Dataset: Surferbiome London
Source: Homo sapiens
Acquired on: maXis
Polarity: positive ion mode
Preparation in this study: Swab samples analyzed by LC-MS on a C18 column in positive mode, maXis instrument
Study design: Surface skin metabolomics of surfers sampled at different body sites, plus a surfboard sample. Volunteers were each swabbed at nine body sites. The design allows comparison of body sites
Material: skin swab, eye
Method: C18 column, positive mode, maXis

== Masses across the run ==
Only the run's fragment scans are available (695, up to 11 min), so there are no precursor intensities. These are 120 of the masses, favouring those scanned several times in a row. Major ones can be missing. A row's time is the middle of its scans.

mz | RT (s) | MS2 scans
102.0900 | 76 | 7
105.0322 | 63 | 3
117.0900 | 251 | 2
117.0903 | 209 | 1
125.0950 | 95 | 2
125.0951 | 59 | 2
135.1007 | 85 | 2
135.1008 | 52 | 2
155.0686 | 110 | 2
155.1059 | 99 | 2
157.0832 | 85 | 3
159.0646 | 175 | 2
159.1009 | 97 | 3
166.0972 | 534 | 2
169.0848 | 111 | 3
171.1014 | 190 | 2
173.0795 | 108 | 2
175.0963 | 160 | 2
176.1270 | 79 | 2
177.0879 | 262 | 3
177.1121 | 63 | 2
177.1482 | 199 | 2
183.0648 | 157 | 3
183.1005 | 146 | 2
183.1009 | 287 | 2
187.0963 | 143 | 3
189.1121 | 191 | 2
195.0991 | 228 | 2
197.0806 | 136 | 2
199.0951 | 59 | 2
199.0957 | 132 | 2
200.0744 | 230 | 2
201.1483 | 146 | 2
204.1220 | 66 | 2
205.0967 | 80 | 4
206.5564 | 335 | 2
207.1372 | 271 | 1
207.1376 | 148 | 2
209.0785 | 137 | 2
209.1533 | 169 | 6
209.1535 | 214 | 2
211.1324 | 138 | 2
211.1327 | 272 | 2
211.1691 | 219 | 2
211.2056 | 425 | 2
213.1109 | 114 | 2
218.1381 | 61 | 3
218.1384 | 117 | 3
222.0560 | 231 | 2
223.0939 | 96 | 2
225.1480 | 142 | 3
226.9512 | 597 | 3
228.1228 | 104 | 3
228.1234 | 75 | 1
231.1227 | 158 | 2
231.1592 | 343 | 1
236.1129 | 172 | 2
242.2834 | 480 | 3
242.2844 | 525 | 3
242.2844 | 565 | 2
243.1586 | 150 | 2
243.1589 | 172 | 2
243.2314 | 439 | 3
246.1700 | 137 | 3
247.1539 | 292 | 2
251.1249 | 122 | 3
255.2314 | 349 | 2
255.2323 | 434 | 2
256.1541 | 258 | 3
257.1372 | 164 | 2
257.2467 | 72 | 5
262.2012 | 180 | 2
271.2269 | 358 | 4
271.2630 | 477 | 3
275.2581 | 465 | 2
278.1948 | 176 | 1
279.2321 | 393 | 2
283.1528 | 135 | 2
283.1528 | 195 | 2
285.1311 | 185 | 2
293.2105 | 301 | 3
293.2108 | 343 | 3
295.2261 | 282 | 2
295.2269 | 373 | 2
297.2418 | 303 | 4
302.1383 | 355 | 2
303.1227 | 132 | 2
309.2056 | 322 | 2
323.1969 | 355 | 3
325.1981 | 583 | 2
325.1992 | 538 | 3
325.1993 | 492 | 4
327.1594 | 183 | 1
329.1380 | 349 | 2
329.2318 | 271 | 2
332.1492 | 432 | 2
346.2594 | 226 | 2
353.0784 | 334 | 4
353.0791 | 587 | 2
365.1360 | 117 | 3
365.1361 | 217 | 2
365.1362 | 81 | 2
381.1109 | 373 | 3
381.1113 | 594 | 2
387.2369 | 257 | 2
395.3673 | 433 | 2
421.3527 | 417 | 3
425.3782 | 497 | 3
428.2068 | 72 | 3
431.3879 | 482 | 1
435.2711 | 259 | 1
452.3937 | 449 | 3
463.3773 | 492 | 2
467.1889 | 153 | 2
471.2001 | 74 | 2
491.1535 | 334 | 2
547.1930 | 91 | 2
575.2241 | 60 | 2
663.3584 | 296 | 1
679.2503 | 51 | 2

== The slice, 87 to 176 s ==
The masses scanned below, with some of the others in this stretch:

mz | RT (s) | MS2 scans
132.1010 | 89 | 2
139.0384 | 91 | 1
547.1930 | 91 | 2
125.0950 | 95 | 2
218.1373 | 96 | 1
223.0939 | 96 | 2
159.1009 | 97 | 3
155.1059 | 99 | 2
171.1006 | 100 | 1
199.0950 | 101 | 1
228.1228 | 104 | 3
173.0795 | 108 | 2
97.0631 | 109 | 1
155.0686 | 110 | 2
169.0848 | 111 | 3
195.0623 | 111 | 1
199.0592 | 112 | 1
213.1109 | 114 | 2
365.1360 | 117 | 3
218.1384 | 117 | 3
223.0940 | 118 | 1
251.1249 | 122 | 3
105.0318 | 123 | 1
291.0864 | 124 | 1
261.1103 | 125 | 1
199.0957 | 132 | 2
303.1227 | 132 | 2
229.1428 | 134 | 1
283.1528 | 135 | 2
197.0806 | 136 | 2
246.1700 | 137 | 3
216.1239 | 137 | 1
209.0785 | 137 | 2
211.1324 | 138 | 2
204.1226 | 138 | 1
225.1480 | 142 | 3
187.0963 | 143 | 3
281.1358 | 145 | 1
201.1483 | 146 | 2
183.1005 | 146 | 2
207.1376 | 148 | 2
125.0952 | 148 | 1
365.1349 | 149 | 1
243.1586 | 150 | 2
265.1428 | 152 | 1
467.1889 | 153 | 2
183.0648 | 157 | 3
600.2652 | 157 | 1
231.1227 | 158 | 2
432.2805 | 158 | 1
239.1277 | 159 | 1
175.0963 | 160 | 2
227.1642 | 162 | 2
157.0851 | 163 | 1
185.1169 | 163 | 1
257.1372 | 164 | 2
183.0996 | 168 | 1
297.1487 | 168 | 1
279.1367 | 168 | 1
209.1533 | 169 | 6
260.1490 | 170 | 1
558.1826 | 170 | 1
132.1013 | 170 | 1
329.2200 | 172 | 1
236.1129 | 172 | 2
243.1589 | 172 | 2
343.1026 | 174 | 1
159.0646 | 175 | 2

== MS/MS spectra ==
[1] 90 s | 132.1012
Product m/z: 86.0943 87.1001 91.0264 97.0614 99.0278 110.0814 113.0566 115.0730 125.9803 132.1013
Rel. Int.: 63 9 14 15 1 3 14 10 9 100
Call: Best ion formula, uncertain: C6H14NO2+. This scan alone may not settle the call.

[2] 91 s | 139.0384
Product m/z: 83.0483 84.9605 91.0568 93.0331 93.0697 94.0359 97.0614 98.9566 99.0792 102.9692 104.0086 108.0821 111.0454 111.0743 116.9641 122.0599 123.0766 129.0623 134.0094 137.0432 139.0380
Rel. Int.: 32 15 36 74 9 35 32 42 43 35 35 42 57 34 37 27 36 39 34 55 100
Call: Best ion formula, uncertain: C7H7O3+. This scan alone may not settle the call. Much of the strong signal is not assigned to this ion.

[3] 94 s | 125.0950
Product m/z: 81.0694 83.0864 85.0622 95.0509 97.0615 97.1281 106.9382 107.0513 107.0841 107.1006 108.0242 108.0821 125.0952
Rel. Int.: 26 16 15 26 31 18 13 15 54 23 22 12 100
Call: Losses from the precursor: H2O to 107.0841. Low-mass fragments fit 81.0694 C6H9+. No confident formula. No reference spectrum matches.

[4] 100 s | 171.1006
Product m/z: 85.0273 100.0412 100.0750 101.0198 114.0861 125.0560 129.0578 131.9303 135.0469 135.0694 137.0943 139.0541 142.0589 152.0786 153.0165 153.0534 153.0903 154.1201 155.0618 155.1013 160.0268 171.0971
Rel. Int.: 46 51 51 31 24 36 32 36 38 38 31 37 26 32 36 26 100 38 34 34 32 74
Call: Losses from the precursor: H2O to 153.0903. Low-mass fragments fit 85.0273 C4H5O2+. No confident formula. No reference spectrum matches.

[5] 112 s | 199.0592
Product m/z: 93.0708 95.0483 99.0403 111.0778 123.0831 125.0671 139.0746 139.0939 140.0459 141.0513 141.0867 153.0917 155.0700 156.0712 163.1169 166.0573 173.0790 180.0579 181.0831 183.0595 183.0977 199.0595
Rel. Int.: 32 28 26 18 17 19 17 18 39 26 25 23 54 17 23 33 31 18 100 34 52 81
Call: Composition C9H11O5+; not identified further. This scan alone may not settle the call. Much of the strong signal is not assigned to this ion.

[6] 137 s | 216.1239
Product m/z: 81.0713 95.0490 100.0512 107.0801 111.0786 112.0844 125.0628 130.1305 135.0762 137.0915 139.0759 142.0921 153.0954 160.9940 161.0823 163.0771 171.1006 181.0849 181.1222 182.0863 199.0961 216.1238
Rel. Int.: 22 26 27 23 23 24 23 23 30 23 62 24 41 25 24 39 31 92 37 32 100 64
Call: Losses from the precursor: NH3 to 199.0961, H2O + NH3 to 181.0849, CH3NO to 171.1006. Low-mass fragments fit 95.0490 C6H7O+. No confident formula. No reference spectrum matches.

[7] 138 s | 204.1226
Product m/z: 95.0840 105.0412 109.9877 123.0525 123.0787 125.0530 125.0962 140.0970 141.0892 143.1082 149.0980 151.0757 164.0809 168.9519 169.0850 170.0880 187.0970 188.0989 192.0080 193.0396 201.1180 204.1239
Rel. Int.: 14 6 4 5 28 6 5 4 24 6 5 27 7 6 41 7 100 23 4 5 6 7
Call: Composition C9H18NO4+; not identified further. This scan alone may not settle the call.

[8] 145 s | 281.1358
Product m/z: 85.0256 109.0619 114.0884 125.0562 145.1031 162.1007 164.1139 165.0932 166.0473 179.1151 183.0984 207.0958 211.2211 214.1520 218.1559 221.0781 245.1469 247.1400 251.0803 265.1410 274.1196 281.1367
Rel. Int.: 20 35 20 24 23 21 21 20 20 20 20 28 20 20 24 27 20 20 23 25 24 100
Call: Best ion formula, uncertain: C13H22NaO5+. This ion alone may not settle the call.

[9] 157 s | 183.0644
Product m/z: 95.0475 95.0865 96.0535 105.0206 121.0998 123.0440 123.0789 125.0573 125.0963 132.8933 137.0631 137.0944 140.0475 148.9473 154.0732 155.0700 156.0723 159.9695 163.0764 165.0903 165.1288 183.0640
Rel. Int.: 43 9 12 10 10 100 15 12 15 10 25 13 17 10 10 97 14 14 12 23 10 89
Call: Best ion formula, uncertain: C9H11O4+.

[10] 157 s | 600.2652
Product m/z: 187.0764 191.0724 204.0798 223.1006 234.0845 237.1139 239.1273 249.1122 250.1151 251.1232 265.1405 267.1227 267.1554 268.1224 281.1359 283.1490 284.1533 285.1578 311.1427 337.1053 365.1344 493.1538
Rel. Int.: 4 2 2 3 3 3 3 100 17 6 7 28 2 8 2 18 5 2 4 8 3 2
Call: Tentatively Lyoniresinol 9'-glucoside, COc1cc(C2c3c(cc(OC)c(O)c3OC)CC(CO)C2COC2OC(CO)C(O)C(O)C2O)cc(OC)c1O or a related isomer (C28H38O13, [M+NH4]+). (p = 0.54). Likely class: Lignan glycosides.
Annotated peaks: m/z 249.1122 C14H17O4+ | m/z 267.1227 C14H19O5+

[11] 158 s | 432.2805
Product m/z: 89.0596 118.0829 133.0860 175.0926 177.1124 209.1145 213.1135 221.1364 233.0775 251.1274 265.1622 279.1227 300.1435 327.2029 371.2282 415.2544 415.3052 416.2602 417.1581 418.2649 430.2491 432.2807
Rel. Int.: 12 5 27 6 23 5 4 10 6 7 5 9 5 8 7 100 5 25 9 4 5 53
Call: Likely Nonaethylene glycol, OCCOCCOCCOCCOCCOCCOCCOCCOCCO (C18H38O10, [M+NH4]+). (p = 0.81). Likely class: Organooxygen compounds.
Possible structures for C18H38O10 [M+NH4]+ (probability): Nonaethylene glycol, OCCOCCOCCOCCOCCOCCOCCOCCOCCO, p=81% | something else, p=19%
Annotated peaks: m/z 89.0596 C4H9O2+ from *CCOCCO | m/z 133.0860 C6H13O3+ from *CCOCCOCCO | m/z 177.1124 C8H17O4+ from *CCOCCOCCOCCO | m/z 221.1364 C10H21O5+ from *CCOCCOCCOCCOCCO | m/z 371.2282 C16H35O9+ from *OCCOCCOCCOCCOCCOCCOCCOCCO | m/z 415.2544 C18H39O10+ (NH3 lost) | m/z 432.2807 C18H42NO10+ precursor

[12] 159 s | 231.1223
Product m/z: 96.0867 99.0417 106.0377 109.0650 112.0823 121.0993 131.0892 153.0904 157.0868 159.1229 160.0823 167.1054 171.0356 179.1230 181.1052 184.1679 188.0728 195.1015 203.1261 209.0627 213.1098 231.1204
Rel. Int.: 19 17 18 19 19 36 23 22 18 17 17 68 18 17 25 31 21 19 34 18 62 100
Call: Best ion formula, uncertain: C11H19O5+.

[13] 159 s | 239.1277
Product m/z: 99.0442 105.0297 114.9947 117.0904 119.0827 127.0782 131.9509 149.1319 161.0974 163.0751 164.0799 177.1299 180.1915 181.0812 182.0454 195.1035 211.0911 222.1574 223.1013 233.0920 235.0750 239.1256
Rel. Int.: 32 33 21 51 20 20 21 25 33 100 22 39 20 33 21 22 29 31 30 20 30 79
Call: Composition C13H19O4+; not identified further. Much of the strong signal is not assigned to this ion.

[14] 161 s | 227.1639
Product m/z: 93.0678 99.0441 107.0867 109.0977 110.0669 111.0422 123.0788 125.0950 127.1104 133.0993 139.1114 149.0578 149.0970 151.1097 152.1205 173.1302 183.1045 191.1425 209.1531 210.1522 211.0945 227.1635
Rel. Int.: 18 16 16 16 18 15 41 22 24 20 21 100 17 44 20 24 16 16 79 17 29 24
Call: Best ion formula, uncertain: C13H23O3+. Much of the strong signal is not assigned to this ion.

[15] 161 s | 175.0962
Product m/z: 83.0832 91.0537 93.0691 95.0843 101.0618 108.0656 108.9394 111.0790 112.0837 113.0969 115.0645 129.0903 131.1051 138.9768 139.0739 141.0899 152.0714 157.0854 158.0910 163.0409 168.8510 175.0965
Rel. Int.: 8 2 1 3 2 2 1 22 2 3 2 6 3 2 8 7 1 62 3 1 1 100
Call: Likely Suberic acid, O=C(O)CCCCCCC(=O)O (C8H14O4, [M+H]+). (p = 0.76). Likely class: Fatty Acyls.
Possible structures for C8H14O4 [M+H]+ (probability): Suberic acid, O=C(O)CCCCCCC(=O)O, p=76% | something else, p=24%
Annotated peaks: m/z 95.0843 C7H11+ (CH4O4 lost) | m/z 111.0790 C7H11O+ (CH2O2 + H2O lost) | m/z 129.0903 C7H13O2+ (CH2O2 lost) | m/z 139.0739 C8H11O2+ (2 H2O lost) | m/z 157.0854 C8H13O3+ (H2O lost) | m/z 175.0965 C8H15O4+ precursor

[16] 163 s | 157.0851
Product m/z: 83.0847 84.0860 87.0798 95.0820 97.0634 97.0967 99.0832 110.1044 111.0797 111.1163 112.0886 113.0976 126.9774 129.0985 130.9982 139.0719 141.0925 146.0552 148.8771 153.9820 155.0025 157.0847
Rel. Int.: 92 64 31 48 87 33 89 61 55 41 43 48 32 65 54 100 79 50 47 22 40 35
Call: Composition C8H13O3+; not identified further. This scan alone may not settle the call.

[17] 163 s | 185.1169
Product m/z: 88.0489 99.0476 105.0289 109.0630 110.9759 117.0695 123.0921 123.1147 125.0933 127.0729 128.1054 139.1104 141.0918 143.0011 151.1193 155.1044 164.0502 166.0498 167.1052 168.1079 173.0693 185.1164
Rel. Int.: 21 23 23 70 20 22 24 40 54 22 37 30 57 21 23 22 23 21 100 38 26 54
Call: Best ion formula, uncertain: C10H17O3+. Much of the strong signal is not assigned to this ion.

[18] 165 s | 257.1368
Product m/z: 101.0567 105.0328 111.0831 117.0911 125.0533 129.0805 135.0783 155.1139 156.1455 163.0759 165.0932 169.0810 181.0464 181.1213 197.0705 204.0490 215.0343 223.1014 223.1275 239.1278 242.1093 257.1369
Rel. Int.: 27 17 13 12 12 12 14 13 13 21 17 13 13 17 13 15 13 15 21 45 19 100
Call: Low-mass fragments fit 117.0911 C6H13O2+. No confident formula. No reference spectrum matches.

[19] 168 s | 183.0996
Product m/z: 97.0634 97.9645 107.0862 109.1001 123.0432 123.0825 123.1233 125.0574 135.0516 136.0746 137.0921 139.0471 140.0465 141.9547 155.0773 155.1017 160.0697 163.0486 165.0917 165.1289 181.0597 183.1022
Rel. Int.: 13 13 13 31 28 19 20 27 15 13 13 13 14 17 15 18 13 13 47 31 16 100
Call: Low-mass fragments fit 109.1001 C8H13+. No confident formula. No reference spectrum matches.

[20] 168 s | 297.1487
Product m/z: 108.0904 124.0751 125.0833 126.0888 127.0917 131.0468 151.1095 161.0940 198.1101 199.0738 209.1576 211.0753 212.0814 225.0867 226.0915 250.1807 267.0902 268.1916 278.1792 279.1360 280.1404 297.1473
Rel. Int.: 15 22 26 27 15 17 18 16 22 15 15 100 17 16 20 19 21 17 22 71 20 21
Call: Best ion formula, uncertain: C19H21O3+.

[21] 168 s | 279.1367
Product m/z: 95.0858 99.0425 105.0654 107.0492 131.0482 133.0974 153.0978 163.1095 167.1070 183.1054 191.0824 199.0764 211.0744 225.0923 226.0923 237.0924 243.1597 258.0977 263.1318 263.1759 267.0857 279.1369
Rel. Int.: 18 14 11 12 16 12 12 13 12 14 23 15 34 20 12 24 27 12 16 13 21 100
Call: Best ion formula, uncertain: C19H19O2+. This scan alone may not settle the call.

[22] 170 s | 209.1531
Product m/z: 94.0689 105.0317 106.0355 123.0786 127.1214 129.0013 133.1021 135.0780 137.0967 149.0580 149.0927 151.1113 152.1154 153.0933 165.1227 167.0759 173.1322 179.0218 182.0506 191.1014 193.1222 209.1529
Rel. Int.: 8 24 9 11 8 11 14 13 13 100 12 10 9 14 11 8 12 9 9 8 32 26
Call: Best ion formula, uncertain: C13H21O2+. This scan alone may not settle the call. Much of the strong signal is not assigned to this ion.

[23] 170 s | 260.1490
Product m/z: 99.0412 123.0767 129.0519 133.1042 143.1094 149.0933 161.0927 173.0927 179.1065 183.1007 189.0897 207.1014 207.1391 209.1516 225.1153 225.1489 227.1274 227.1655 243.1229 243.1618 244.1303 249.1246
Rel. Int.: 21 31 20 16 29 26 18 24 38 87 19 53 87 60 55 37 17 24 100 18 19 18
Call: Composition C12H22NO5+; not identified further. Much of the strong signal is not assigned to this ion.

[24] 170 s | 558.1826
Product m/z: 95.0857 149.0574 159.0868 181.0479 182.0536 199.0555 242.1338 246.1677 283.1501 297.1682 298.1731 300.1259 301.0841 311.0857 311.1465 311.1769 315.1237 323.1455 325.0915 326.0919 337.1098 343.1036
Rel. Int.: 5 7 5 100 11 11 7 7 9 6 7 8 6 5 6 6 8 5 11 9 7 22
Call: Best ion formula, uncertain: C24H32NO14+. This scan alone may not settle the call. (p = 0.81).
Annotated peaks: m/z 95.0857 C7H11+ | m/z 181.0479 C9H9O4+ | m/z 246.1677 C12H24NO4+ | m/z 297.1682 C16H25O5+ | m/z 300.1259 C10H22NO9+ | m/z 301.0841 C20H13O3+ | m/z 311.1465 C16H23O6+ | m/z 325.0915 C15H17O8+ | m/z 337.1098 C13H21O10+ | m/z 343.1036 C18H17NO6+•

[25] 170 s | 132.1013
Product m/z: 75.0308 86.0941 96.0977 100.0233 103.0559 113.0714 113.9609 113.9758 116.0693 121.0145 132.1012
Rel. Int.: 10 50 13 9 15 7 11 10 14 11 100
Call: Composition C6H14NO2+; not identified further. This scan alone may not settle the call.

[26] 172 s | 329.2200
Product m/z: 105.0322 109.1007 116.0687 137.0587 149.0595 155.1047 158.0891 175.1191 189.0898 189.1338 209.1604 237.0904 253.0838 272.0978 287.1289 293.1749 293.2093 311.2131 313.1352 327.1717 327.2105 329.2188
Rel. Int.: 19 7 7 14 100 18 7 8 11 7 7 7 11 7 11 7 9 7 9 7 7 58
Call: Best ion formula, uncertain: C18H30N2NaO2+. (p = 0.54).
Annotated peaks: m/z 105.0322 C7H5O+ | m/z 109.1007 C8H13+ | m/z 137.0587 C8H9O2+ | m/z 149.0595 C9H9O2+ | m/z 175.1191 C9H16N2Na+ | m/z 189.0898 C12H13O2+ | m/z 209.1604 C10H22N2NaO+ | m/z 329.2188 C18H30N2NaO2+ precursor

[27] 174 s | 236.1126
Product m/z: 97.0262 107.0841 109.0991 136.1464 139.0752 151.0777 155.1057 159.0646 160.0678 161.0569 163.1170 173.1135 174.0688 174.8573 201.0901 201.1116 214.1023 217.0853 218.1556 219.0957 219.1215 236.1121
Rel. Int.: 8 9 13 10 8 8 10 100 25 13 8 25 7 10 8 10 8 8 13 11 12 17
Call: Best ion formula, uncertain: C9H18NO6+. This scan alone may not settle the call.

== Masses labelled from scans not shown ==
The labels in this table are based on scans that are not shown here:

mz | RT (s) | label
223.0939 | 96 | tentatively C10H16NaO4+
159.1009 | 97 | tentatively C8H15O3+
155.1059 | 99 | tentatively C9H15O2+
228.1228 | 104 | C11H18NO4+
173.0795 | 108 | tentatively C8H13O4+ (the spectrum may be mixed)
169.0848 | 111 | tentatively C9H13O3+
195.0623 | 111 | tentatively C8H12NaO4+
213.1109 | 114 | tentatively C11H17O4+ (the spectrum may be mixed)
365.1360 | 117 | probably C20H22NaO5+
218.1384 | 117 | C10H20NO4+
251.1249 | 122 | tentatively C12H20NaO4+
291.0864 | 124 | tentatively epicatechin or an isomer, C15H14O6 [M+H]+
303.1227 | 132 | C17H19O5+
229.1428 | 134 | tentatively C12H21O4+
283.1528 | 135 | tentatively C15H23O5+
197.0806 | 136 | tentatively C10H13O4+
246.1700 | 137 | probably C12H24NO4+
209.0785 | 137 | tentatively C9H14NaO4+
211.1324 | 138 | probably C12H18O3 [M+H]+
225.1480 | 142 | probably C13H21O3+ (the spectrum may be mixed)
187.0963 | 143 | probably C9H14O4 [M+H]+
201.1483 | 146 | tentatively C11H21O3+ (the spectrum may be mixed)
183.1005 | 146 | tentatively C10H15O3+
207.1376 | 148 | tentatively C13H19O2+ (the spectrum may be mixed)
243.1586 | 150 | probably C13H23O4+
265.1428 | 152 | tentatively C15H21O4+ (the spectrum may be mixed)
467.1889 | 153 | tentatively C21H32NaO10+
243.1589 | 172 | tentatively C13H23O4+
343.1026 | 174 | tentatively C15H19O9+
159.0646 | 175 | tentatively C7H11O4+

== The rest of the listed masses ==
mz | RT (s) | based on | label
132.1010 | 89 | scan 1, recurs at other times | tentatively C6H14NO2+ (perhaps background, or a peak's tail)
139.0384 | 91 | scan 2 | tentatively C7H7O3+ (the spectrum may be mixed)
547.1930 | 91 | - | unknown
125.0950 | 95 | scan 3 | unknown
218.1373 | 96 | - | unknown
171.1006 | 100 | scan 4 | unknown
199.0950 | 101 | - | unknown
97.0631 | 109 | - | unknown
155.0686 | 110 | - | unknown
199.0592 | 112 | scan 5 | probably C9H11O5+ (the spectrum may be mixed)
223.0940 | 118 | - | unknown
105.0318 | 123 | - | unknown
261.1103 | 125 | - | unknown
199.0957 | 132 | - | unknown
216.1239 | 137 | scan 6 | unknown
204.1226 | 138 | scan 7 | probably C9H18NO4+
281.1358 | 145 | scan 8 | tentatively C13H22NaO5+
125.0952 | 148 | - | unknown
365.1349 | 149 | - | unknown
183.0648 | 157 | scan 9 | tentatively C9H11O4+
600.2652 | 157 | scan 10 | tentatively Lyoniresinol 9'-glucoside or an isomer, C28H38O13 [M+NH4]+
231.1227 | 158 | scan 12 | tentatively C11H19O5+
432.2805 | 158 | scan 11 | likely Nonaethylene glycol, C18H38O10 [M+NH4]+, usually a lab contaminant
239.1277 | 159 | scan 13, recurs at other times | probably C13H19O4+ (the spectrum may be mixed) (perhaps background, or a peak's tail)
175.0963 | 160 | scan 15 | likely Suberic acid, C8H14O4 [M+H]+
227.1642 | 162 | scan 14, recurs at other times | tentatively C13H23O3+ (the spectrum may be mixed) (perhaps background, or a peak's tail)
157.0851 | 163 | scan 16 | probably C8H13O3+
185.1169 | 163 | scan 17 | tentatively C10H17O3+ (the spectrum may be mixed)
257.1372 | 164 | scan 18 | unknown
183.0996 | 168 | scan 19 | unknown
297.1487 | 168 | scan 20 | tentatively C19H21O3+
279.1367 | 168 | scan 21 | tentatively C19H19O2+
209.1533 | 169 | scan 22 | tentatively C13H21O2+ (the spectrum may be mixed)
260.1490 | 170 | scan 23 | probably C12H22NO5+ (the spectrum may be mixed)
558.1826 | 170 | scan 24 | tentatively C24H32NO14+
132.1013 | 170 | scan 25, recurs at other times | probably C6H14NO2+ (perhaps background, or a peak's tail)
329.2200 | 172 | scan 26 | tentatively C18H30N2NaO2+
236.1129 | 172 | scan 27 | tentatively C9H18NO6+